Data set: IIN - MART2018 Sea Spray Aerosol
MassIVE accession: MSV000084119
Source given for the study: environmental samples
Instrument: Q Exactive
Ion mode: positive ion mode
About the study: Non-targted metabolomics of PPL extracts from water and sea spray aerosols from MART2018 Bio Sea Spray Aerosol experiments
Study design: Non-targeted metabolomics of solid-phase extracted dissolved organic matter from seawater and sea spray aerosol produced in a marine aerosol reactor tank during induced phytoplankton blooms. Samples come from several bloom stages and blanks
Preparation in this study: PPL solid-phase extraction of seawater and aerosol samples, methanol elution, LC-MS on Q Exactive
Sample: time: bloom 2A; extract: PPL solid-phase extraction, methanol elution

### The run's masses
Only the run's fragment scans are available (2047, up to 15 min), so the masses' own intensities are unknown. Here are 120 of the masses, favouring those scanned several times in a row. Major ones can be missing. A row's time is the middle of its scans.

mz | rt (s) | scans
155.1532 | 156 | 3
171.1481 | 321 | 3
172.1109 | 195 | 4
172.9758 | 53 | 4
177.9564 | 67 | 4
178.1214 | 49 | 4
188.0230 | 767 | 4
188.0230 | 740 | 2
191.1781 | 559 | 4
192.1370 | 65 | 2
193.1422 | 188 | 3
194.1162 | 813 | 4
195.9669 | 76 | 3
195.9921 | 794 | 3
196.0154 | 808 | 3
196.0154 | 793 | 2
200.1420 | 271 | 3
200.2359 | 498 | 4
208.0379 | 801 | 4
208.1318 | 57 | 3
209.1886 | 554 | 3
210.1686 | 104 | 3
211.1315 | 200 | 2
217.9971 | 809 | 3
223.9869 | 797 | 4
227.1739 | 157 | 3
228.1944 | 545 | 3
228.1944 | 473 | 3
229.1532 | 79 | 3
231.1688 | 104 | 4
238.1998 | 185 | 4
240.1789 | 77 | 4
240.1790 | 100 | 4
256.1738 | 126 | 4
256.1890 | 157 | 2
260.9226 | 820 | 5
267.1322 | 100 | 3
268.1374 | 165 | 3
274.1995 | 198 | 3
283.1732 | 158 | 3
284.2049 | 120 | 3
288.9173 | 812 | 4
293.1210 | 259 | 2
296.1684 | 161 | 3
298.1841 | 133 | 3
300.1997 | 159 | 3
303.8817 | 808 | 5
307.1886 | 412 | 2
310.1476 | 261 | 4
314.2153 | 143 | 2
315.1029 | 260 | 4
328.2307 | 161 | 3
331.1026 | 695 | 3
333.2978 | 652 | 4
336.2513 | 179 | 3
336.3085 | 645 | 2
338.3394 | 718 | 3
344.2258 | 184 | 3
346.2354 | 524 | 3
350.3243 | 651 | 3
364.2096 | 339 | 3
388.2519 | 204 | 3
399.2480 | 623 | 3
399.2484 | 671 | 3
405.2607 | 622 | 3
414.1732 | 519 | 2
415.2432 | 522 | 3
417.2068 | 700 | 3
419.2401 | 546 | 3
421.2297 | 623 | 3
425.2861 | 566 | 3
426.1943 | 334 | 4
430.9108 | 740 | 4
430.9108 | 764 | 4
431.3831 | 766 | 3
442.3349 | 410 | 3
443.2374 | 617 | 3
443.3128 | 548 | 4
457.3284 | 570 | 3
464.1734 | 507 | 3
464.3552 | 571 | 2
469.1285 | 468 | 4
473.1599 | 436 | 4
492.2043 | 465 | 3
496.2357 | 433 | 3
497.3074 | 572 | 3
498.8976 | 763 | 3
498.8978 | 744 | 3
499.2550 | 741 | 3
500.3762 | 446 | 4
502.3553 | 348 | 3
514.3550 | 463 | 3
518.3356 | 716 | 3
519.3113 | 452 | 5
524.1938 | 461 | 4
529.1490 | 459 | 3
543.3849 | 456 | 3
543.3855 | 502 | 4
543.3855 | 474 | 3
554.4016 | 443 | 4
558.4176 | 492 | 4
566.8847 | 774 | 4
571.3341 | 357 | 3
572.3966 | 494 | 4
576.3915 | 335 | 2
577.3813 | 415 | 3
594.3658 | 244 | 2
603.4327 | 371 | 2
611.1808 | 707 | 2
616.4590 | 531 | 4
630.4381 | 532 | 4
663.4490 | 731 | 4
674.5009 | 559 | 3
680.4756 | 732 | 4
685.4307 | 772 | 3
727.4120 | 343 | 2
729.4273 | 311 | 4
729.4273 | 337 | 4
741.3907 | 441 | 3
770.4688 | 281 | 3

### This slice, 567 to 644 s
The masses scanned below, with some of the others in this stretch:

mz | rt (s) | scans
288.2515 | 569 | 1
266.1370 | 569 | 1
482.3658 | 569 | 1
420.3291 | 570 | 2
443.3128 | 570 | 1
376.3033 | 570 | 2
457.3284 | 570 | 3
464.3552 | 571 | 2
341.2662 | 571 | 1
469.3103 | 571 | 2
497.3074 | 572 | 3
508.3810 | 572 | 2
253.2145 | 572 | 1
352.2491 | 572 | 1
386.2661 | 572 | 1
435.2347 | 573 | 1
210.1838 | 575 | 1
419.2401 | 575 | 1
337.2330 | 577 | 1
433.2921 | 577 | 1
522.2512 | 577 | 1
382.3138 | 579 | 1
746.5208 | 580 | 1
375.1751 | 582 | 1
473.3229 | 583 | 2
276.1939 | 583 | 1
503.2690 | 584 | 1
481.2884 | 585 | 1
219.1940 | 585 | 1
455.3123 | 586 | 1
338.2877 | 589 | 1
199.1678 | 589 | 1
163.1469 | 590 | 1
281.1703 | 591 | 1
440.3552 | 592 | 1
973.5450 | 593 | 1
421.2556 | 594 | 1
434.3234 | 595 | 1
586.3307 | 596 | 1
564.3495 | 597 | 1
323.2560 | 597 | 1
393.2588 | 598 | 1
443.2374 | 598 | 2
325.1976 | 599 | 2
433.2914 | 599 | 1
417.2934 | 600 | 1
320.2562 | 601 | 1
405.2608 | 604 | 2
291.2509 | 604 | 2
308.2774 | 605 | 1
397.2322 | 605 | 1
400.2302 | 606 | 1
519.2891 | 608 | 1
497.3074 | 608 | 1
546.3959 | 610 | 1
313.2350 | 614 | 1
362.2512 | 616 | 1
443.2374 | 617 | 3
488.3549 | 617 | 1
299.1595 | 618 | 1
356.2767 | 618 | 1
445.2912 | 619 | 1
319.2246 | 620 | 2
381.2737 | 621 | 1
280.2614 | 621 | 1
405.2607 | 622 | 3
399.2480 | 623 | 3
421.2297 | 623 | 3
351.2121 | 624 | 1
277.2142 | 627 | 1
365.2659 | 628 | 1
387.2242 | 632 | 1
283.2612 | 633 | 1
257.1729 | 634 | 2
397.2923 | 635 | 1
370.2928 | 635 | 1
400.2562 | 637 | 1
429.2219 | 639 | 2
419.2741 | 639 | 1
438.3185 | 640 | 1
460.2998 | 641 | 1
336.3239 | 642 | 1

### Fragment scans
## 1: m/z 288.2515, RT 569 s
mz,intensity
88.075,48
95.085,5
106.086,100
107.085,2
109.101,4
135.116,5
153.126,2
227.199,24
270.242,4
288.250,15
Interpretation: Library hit: Lauryl diethanolamide; C16H33NO3; [M+H]+; CCCCCCCCCCCC(=O)N(CCO)CCO. Branching and double-bond position are not determined by this spectrum.
Peak assignments: 88.075 = C4H10NO+ | 95.085 = C7H11+ | 106.086 = C4H12NO2+ | 109.101 = C8H13+ | 227.199 = C14H27O2+ (C2H7NO lost) | 288.250 = C16H34NO3+ (precursor)

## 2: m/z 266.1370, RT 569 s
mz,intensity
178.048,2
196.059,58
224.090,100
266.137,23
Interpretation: The ion is C14H20NO4+.
Peak assignments: 196.059 = C9H10NO4+ (C5H10 lost) | 224.090 = C11H14NO4+ (C3H6 lost) | 266.137 = C14H20NO4+ (precursor)

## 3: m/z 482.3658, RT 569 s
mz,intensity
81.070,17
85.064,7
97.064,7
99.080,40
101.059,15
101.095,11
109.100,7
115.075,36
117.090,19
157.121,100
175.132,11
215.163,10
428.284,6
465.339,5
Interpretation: C24H52NO8+; most likely C24H48O8 as [M+NH4]+. No structure assigned.
Peak assignments: 81.070 = C6H9+ | 85.064 = C5H9O+ | 97.064 = C6H9O+ | 99.080 = C6H11O+ | 101.059 = C5H9O2+ | 101.095 = C6H13O+ | 109.100 = C8H13+ | 115.075 = C6H11O2+ | 117.090 = C6H13O2+ | 157.121 = C9H17O2+ | 175.132 = C9H19O3+ | 215.163 = C12H23O3+ | 465.339 = C24H49O8+ (NH3 lost)

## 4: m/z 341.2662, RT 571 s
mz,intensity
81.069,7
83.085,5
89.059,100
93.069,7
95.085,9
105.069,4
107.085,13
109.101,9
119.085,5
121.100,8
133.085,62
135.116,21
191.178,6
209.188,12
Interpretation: The ion is C20H37O4+.
Peak assignments: 81.069 = C6H9+ | 83.085 = C6H11+ | 93.069 = C7H9+ | 95.085 = C7H11+ | 105.069 = C8H9+ | 107.085 = C8H11+ | 109.101 = C8H13+ | 119.085 = C9H11+ | 121.100 = C9H13+ | 135.116 = C10H15+ | 191.178 = C14H23+ | 209.188 = C14H25O+

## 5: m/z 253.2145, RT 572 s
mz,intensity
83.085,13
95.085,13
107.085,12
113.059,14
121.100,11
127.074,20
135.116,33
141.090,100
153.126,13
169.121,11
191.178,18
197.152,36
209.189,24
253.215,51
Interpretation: The ion is C16H29O2+.
Peak assignments: 83.085 = C6H11+ | 95.085 = C7H11+ | 107.085 = C8H11+ | 113.059 = C6H9O2+ | 121.100 = C9H13+ | 127.074 = C7H11O2+ | 135.116 = C10H15+ | 141.090 = C8H13O2+ | 153.126 = C10H17O+ | 169.121 = C10H17O2+ (C6H12 lost) | 191.178 = C14H23+ (C2H6O2 lost) | 197.152 = C12H21O2+ (C4H8 lost) | 209.189 = C14H25O+ (C2H4O lost) | 253.215 = C16H29O2+ (precursor)

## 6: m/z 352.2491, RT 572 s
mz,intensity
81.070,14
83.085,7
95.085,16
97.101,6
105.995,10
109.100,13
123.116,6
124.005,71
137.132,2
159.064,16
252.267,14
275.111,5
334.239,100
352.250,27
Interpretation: C17H38NO4S+; most likely C17H37NO4S as [M+H]+. No structure assigned.
Peak assignments: 81.070 = C6H9+ | 83.085 = C6H11+ | 95.085 = C7H11+ | 97.101 = C7H13+ | 105.995 = C2H4NO2S+ | 109.100 = C8H13+ | 123.116 = C9H15+ | 124.005 = C2H6NO3S+ | 159.064 = C7H11O4+ | 252.267 = C17H34N+ | 334.239 = C17H36NO3S+ (H2O lost) | 352.250 = C17H38NO4S+ (precursor)

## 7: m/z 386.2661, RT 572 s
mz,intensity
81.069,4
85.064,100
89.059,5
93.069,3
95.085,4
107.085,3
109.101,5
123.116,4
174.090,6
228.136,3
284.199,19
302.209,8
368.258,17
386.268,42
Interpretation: C24H36NO3+; most likely C24H35NO3 as [M+H]+. No structure assigned.
Peak assignments: 85.064 = C5H9O+ | 95.085 = C7H11+ | 109.101 = C8H13+ | 174.090 = C11H12NO+ | 284.199 = C19H26NO+ | 302.209 = C19H28NO2+ (C5H8O lost) | 386.268 = C24H36NO3+ (precursor)

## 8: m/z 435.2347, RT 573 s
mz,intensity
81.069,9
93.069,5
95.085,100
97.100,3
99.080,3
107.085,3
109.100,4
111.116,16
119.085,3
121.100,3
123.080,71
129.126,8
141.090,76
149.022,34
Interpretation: C24H35O7+; most likely C24H34O7 as [M+H]+. No structure assigned.
Peak assignments: 81.069 = C6H9+ | 93.069 = C7H9+ | 95.085 = C7H11+ | 111.116 = C8H15+ | 123.080 = C8H11O+ | 129.126 = C8H17O+ | 141.090 = C8H13O2+ | 149.022 = C8H5O3+

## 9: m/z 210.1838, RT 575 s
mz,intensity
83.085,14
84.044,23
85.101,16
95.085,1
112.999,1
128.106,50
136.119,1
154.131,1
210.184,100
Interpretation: The ion is C13H24NO+.
Peak assignments: 83.085 = C6H11+ | 84.044 = C4H6NO+ | 85.101 = C6H13+ | 128.106 = C7H14NO+ (C6H10 lost) | 210.184 = C13H24NO+ (precursor)

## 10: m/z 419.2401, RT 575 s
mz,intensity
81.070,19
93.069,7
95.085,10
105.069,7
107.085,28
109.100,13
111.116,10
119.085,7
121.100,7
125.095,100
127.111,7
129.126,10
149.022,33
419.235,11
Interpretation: Best ion formula, uncertain: C24H35O6+.
Peak assignments: 81.070 = C6H9+ | 93.069 = C7H9+ | 95.085 = C7H11+ | 105.069 = C8H9+ | 107.085 = C8H11+ | 109.100 = C8H13+ | 111.116 = C8H15+ | 119.085 = C9H11+ | 121.100 = C9H13+ | 125.095 = C8H13O+ | 127.111 = C8H15O+ | 129.126 = C8H17O+ | 149.022 = C8H5O3+

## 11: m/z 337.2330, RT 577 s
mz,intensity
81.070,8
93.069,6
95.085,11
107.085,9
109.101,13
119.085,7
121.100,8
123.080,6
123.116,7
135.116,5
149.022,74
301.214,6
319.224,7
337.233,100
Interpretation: Best ion formula, uncertain: C18H34NaO4+. This ion alone may not settle the call.

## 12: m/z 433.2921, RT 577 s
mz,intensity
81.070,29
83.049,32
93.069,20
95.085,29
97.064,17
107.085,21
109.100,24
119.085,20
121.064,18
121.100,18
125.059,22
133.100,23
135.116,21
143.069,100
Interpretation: The ion is C26H41O5+.
Peak assignments: 81.070 = C6H9+ | 83.049 = C5H7O+ | 93.069 = C7H9+ | 95.085 = C7H11+ | 97.064 = C6H9O+ | 107.085 = C8H11+ | 109.100 = C8H13+ | 119.085 = C9H11+ | 121.064 = C8H9O+ | 121.100 = C9H13+ | 125.059 = C7H9O2+ | 133.100 = C10H13+ | 135.116 = C10H15+ | 143.069 = C7H11O3+

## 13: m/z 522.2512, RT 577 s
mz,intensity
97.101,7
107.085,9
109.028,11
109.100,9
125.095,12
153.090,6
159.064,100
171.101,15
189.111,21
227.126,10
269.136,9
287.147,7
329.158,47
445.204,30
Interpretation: C23H40NO12+; most likely C23H36O12 as [M+NH4]+. No structure assigned. Class: Carboxylic acids and derivatives.
Peak assignments: 97.101 = C7H13+ | 107.085 = C8H11+ | 109.028 = C6H5O2+ | 109.100 = C8H13+ | 125.095 = C8H13O+ | 153.090 = C9H13O2+ | 159.064 = C7H11O4+ | 171.101 = C9H15O3+ | 189.111 = C9H17O4+ | 227.126 = C12H19O4+ | 269.136 = C14H21O5+ | 287.147 = C14H23O6+ | 329.158 = C16H25O7+ | 445.204 = C21H33O10+ (C2H7NO2 lost)

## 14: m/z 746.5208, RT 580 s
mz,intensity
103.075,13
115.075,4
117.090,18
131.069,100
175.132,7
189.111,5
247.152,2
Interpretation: C36H76NO14+; most likely C36H72O14 as [M+NH4]+. No structure assigned.
Possible structures for C36H72O14 [M+NH4]+ (probability): CC(O)COC(C)COC(C)COC(C)COC(C)COC(C)COC(C)COC(C)COC(C)COC(C)COC(C)COC(C)C(=O)O (in silico) 0.10 | CC(O)COC(C)COC(C)COC(C)COC(C)COC(C)COC(C)COC(C)COC(C)COC(C)COC(C)COCCC(=O)O 0.05 | none of these 0.85
Peak assignments: 103.075 = C5H11O2+ | 115.075 = C6H11O2+ | 117.090 = C6H13O2+ | 131.069 = C6H11O3+ | 175.132 = C9H19O3+ | 189.111 = C9H17O4+

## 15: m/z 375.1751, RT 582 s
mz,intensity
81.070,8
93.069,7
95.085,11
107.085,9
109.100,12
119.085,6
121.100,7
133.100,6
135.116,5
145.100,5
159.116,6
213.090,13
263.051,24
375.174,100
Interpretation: C19H28NaO6+; most likely C19H28O6 as [M+Na]+. No structure assigned.
Peak assignments: 81.070 = C6H9+ | 93.069 = C7H9+ | 95.085 = C7H11+ | 107.085 = C8H11+ | 109.100 = C8H13+ | 119.085 = C9H11+ | 121.100 = C9H13+ | 133.100 = C10H13+ | 135.116 = C10H15+ | 145.100 = C11H13+ | 159.116 = C12H15+ | 263.051 = C11H12NaO6+ | 375.174 = C19H28NaO6+ (precursor)

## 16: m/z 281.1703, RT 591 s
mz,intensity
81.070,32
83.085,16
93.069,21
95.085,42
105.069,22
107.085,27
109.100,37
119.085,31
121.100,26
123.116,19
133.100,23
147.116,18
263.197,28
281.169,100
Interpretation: Low-mass fragments fit 123.116 C9H15+, 109.100 C8H13+, 95.085 C7H11+, 83.085 C6H11+, 81.070 C6H9+. Formula candidates: C14H26NaO4+, score 0.09.

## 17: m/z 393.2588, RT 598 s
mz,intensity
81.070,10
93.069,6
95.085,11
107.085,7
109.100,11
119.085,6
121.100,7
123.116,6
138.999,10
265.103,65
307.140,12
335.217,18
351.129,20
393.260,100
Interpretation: Best ion formula, uncertain: C23H37O5+.

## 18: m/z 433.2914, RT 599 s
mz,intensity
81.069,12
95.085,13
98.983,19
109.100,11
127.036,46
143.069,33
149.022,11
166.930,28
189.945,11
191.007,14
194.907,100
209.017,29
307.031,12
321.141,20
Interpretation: Low-mass fragments fit 143.069 C7H11O3+, 109.100 C8H13+, 95.085 C7H11+, 81.069 C6H9+.

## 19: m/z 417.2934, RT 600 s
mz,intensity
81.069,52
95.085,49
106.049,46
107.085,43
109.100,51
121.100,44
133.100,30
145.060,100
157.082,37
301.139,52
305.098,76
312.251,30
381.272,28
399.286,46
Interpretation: C21H41N2O6+; most likely C21H40N2O6 as [M+H]+. No structure assigned. Class: Carboxylic acids and derivatives. This scan alone may not settle the call.
Possible structures for C21H40N2O6 [M+H]+ (probability): CCCCCCCCCCCCCC(O)CC(=O)NCC(=O)NC(CO)C(=O)O (in silico) 0.13 | CC(C)CCCCCCCCCCC(O)CC(=O)NCC(=O)NC(CO)C(=O)O (in silico) 0.05 | none of these 0.82
Peak assignments: 81.069 = C6H9+ | 95.085 = C7H11+ | 106.049 = C3H8NO3+ | 107.085 = C8H11+ | 109.100 = C8H13+ | 121.100 = C9H13+ | 133.100 = C10H13+ | 145.060 = C5H9N2O3+ | 312.251 = C18H34NO3+ | 381.272 = C21H37N2O4+ (2 H2O lost)

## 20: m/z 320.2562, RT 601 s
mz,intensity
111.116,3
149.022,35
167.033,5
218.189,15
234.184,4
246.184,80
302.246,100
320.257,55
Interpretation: C20H34NO2+; most likely C20H33NO2 as [M+H]+. No structure assigned.
Peak assignments: 218.189 = C15H24N+ | 246.184 = C16H24NO+ (C4H10O lost) | 302.246 = C20H32NO+ (H2O lost) | 320.257 = C20H34NO2+ (precursor)

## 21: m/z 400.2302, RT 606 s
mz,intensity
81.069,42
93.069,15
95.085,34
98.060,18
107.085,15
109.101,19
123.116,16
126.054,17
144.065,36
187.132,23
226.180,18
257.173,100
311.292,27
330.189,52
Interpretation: Formula candidates: C20H34NO7+, score 0.69. Under C20H34NO7+: assigned ions: 330.189 C16H28NO6+, 257.173 C14H25O4+, 187.132 C10H19O3+, 123.116 C9H15+, 109.101 C8H13+, 107.085 C8H11+, 95.085 C7H11+, 93.069 C7H9+, 81.069 C6H9+.

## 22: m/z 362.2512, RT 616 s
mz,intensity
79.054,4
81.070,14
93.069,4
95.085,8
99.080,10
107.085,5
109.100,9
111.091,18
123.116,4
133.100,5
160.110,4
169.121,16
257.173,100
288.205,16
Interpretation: C18H36NO6+; most likely C18H32O6 as [M+NH4]+. No structure assigned.
Possible structures for C18H32O6 [M+NH4]+ (probability): 2,2-bis(butanoyloxymethyl)butyl butanoate, CCCC(=O)OCC(CC)(COC(=O)CCC)COC(=O)CCC 0.12 | none of these 0.88
Peak assignments: 79.054 = C6H7+ | 81.070 = C6H9+ | 95.085 = C7H11+ | 99.080 = C6H11O+ | 107.085 = C8H11+ | 109.100 = C8H13+ | 123.116 = C9H15+ | 133.100 = C10H13+ | 160.110 = C11H14N+ | 169.121 = C10H17O2+ | 257.173 = C14H25O4+

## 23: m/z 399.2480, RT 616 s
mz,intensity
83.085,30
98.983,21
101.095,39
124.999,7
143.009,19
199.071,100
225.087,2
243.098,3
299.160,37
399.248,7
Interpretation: Neutral formula C18H39O7P ([M+H]+); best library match Tri(butoxyethyl)phosphate, SMILES CCCCOCCOP(=O)(OCCOCCCC)OCCOCCCC.
Peak assignments: 83.085 = C6H11+ | 98.983 = H4O4P+ | 101.095 = C6H13O+ (*CCOCCCC) | 124.999 = C2H6O4P+ | 143.009 = C2H8O5P+ | 199.071 = C6H16O5P+ | 225.087 = C8H18O5P+ | 243.098 = C8H20O6P+ | 299.160 = C12H28O6P+ (*OP(=O)(OCCOCCCC)OCCOCCCC) | 399.248 = C18H40O7P+ (precursor)

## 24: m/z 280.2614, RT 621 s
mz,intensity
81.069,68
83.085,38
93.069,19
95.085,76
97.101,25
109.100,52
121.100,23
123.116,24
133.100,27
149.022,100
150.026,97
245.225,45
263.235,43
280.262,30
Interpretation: The ion is C18H34NO+.
Peak assignments: 81.069 = C6H9+ | 83.085 = C6H11+ | 93.069 = C7H9+ | 95.085 = C7H11+ | 97.101 = C7H13+ | 109.100 = C8H13+ | 121.100 = C9H13+ | 123.116 = C9H15+ | 133.100 = C10H13+ | 245.225 = C18H29+ (H2O + NH3 lost) | 263.235 = C18H31O+ (NH3 lost) | 280.262 = C18H34NO+ (precursor)

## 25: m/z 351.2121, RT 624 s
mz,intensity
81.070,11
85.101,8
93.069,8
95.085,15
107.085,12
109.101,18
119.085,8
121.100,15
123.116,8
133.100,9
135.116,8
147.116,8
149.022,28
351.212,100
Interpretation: Best ion formula, uncertain: C18H32NaO5+. The call may need more than this one scan.
Peak assignments: 81.070 = C6H9+ | 85.101 = C6H13+ | 93.069 = C7H9+ | 95.085 = C7H11+ | 107.085 = C8H11+ | 109.101 = C8H13+ | 119.085 = C9H11+ | 121.100 = C9H13+ | 123.116 = C9H15+ | 133.100 = C10H13+ | 135.116 = C10H15+ | 147.116 = C11H15+ | 351.212 = C18H32NaO5+ (precursor)

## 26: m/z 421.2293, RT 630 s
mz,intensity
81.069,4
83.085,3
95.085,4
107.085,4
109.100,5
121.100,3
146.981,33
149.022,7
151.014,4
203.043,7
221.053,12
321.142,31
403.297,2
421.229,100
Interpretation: This mass peaks at the same time as that of scan 23, and together they fit one molecule, C18H39O7P, as [M+H]+ there and [M+Na]+ here. [M+Na]+ of C18H39O7P, probably Tri(butoxyethyl)phosphate, CCCCOCCOP(=O)(OCCOCCCC)OCCOCCCC.
Possible structures for C18H39O7P [M+Na]+ (probability): Tri(butoxyethyl)phosphate, CCCCOCCOP(=O)(OCCOCCCC)OCCOCCCC 0.77 | tris[2-(2-methylpropoxy)ethyl] phosphate, CC(C)COCCOP(=O)(OCCOCC(C)C)OCCOCC(C)C 0.06 | none of these 0.17
Peak assignments: 81.069 = C6H9+ | 83.085 = C6H11+ | 95.085 = C7H11+ | 107.085 = C8H11+ | 109.100 = C8H13+ | 121.100 = C9H13+ | 146.981 = C2H5NaO4P+ | 203.043 = C6H13NaO4P+ | 221.053 = C6H15NaO5P+ | 321.142 = C12H27NaO6P+ | 421.229 = C18H39NaO7P+ (precursor)

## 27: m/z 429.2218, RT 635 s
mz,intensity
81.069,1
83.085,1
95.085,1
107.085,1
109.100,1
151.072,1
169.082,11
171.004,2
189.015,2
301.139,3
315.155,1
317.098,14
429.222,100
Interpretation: C23H34NaO6+; most likely C23H34O6 as [M+Na]+. No structure assigned.
Peak assignments: 81.069 = C6H9+ | 95.085 = C7H11+ | 109.100 = C8H13+ | 151.072 = C7H12NaO2+ | 169.082 = C7H14NaO3+ | 189.015 = C8H6NaO4+ | 301.139 = C16H22NaO4+ | 317.098 = C15H18NaO6+ | 429.222 = C23H34NaO6+ (precursor)

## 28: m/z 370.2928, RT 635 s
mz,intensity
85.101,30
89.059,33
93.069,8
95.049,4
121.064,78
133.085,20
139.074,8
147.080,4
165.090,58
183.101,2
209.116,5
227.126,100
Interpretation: C21H40NO4+; most likely C21H36O4 as [M+NH4]+. No structure assigned.
Possible structures for C21H36O4 [M+NH4]+ (probability): CCCCCCC(C)(C)c1ccc(OCCOCCOCCO)cc1 0.29 | none of these 0.71
Peak assignments: 85.101 = C6H13+ | 93.069 = C7H9+ | 121.064 = C8H9O+ | 139.074 = C8H11O2+ | 147.080 = C10H11O+ | 165.090 = C10H13O2+ | 227.126 = C12H19O4+

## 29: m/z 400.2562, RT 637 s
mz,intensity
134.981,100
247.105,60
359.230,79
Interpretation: The ion is C19H40NNaO4P+. This ion alone may not settle the call.
Peak assignments: 134.981 = CH5NaO4P+ | 247.105 = C9H21NaO4P+ | 359.230 = C17H37NaO4P+ (C2H3N lost)

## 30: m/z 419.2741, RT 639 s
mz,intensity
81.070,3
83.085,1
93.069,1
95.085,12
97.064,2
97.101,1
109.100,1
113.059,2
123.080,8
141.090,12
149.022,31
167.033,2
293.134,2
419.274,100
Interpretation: C23H40NaO5+; most likely C23H40O5 as [M+Na]+. No structure assigned. This ion alone may not settle the call.
Peak assignments: 81.070 = C6H9+ | 95.085 = C7H11+ | 97.064 = C6H9O+ | 109.100 = C8H13+ | 113.059 = C6H9O2+ | 123.080 = C8H11O+ | 141.090 = C8H13O2+ | 149.022 = C8H5O3+ | 167.033 = C8H7O4+ | 293.134 = C14H22NaO5+ | 419.274 = C23H40NaO5+ (precursor)

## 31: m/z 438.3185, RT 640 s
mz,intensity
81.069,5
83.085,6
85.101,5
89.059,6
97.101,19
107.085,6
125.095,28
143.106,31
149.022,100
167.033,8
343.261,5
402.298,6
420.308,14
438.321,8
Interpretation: The ion is C25H44NO5+.
Peak assignments: 81.069 = C6H9+ | 83.085 = C6H11+ | 85.101 = C6H13+ | 97.101 = C7H13+ | 107.085 = C8H11+ | 125.095 = C8H13O+ | 143.106 = C8H15O2+ | 149.022 = C8H5O3+ | 167.033 = C8H7O4+ | 343.261 = C23H35O2+ | 402.298 = C25H40NO3+ (2 H2O lost) | 420.308 = C25H42NO4+ (H2O lost) | 438.321 = C25H44NO5+ (precursor)

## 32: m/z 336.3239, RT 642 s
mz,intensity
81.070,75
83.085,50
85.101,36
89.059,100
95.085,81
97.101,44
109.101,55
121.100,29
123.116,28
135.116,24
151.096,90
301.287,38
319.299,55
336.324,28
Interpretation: Best ion formula, uncertain: C22H42NO+.
Peak assignments: 81.070 = C6H9+ | 83.085 = C6H11+ | 85.101 = C6H13+ | 95.085 = C7H11+ | 97.101 = C7H13+ | 109.101 = C8H13+ | 121.100 = C9H13+ | 123.116 = C9H15+ | 135.116 = C10H15+ | 301.287 = C22H37+ (H2O + NH3 lost) | 336.324 = C22H42NO+ (precursor)

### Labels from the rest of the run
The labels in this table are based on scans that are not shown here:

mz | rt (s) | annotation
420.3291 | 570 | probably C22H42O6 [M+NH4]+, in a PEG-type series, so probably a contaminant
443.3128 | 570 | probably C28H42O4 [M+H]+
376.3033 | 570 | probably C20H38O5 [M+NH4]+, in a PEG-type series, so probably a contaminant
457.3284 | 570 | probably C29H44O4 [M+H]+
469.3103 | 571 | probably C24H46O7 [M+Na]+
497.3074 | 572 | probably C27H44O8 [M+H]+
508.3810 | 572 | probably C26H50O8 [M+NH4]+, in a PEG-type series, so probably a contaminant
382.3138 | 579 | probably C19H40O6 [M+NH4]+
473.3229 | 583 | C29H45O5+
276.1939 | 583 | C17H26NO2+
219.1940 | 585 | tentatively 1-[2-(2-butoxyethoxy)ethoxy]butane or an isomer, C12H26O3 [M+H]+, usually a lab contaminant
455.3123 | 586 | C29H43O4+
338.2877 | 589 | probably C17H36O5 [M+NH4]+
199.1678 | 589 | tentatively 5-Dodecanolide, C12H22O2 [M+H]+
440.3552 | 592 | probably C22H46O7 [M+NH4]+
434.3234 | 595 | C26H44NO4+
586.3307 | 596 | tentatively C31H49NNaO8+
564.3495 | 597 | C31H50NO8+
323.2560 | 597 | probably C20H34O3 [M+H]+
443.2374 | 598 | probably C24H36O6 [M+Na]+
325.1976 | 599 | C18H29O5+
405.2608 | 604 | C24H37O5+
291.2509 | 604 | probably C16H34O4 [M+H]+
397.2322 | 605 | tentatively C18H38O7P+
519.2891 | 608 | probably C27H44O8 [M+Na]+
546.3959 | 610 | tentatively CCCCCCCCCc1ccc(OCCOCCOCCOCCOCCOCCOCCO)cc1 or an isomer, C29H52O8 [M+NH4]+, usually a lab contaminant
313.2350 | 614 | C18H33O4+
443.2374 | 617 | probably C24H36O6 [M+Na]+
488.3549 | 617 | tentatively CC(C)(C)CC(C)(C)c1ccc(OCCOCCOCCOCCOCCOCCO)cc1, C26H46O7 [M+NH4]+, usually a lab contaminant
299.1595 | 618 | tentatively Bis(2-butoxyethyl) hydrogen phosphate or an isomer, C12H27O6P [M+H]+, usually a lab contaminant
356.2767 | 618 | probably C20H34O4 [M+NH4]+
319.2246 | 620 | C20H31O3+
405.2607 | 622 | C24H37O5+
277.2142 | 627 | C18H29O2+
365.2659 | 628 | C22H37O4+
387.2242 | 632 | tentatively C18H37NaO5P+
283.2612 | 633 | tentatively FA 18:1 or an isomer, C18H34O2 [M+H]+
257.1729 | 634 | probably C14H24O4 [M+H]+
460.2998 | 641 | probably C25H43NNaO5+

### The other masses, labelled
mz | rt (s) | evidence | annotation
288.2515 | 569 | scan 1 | putatively Lauryl diethanolamide or an isomer, C16H33NO3 [M+H]+, usually a lab contaminant
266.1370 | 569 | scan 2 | C14H20NO4+
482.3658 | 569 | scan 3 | probably C24H48O8 [M+NH4]+
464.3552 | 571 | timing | probably [M+NH4]+ of the molecule that gives 469.3103 (C24H46O7)
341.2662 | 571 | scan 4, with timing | probably [M+H-H2O]+ of the molecule that gives 376.3033 (C20H38O5), in a PEG-type series, so probably a contaminant
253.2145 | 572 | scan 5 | C16H29O2+
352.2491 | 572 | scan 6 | probably C17H37NO4S [M+H]+
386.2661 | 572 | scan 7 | probably C24H35NO3 [M+H]+
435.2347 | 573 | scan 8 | probably C24H34O7 [M+H]+
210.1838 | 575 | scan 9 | C13H24NO+
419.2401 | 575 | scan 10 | tentatively C24H35O6+
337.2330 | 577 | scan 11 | tentatively C18H34NaO4+
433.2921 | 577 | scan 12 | C26H41O5+
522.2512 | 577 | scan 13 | probably C23H36O12 [M+NH4]+
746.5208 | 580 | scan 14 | probably C36H72O14 [M+NH4]+
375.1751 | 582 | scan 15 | probably C19H28O6 [M+Na]+
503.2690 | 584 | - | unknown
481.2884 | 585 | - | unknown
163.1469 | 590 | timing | probably [M+H-2H2O]+ of the molecule that gives 199.1678 (tentatively 5-Dodecanolide)
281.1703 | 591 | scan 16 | unknown
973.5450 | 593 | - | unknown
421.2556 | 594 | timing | probably [M+H]+ of the molecule that gives 443.2374 (C24H36O6)
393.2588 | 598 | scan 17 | tentatively C23H37O5+
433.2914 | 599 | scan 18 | unknown
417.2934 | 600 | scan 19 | probably C21H40N2O6 [M+H]+
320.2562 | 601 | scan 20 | probably C20H33NO2 [M+H]+
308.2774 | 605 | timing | probably [M+NH4]+ of the molecule that gives 291.2509 (C16H34O4)
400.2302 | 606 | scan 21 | unknown
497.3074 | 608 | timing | probably [M+H]+ of the molecule that gives 519.2891 (C27H44O8)
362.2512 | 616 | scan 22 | probably C18H32O6 [M+NH4]+
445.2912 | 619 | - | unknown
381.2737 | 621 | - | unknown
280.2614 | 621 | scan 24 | C18H34NO+
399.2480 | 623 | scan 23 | putatively Tri(butoxyethyl)phosphate, C18H39O7P [M+H]+, usually a lab contaminant
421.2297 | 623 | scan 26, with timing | probably [M+Na]+ of the molecule that gives 399.2480 (putatively Tri(butoxyethyl)phosphate), usually a lab contaminant
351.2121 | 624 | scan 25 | tentatively C18H32NaO5+
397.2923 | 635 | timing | probably [M+H]+ of the molecule that gives 419.2741 (C23H40O5)
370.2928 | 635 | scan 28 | probably C21H36O4 [M+NH4]+
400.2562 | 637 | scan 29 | probably C19H40NNaO4P+
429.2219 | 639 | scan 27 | probably C23H34O6 [M+Na]+
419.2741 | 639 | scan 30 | probably C23H40O5 [M+Na]+
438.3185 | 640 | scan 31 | C25H44NO5+
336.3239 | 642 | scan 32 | tentatively C22H42NO+

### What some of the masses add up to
- At 570 s, 2 masses probably come from one molecule, C20H38O5, in a PEG-type series, so probably a contaminant: 376.3033 [M+NH4]+ and 341.2662 [M+H-H2O]+.
- At 571 s, 2 masses probably come from one molecule, C24H46O7: 469.3103 [M+Na]+ and 464.3552 [M+NH4]+.
- At 589 s, 2 masses probably come from one molecule, tentatively 5-Dodecanolide (C12H22O2): 199.1678 [M+H]+ and 163.1469 [M+H-2H2O]+.
- At 598 s, 2 masses probably come from one molecule, C24H36O6: 443.2374 [M+Na]+ and 421.2556 [M+H]+.
- At 604 s, 2 masses probably come from one molecule, C16H34O4: 291.2509 [M+H]+ and 308.2774 [M+NH4]+.
- At 608 s, 2 masses probably come from one molecule, C27H44O8: 519.2891 [M+Na]+ and 497.3074 [M+H]+.
- At 623 s, 2 masses probably come from one molecule, putatively Tri(butoxyethyl)phosphate (C18H39O7P), usually a lab contaminant: 399.2480 [M+H]+ and 421.2297 [M+Na]+.
- At 639 s, 2 masses probably come from one molecule, C23H40O5: 419.2741 [M+Na]+ and 397.2923 [M+H]+.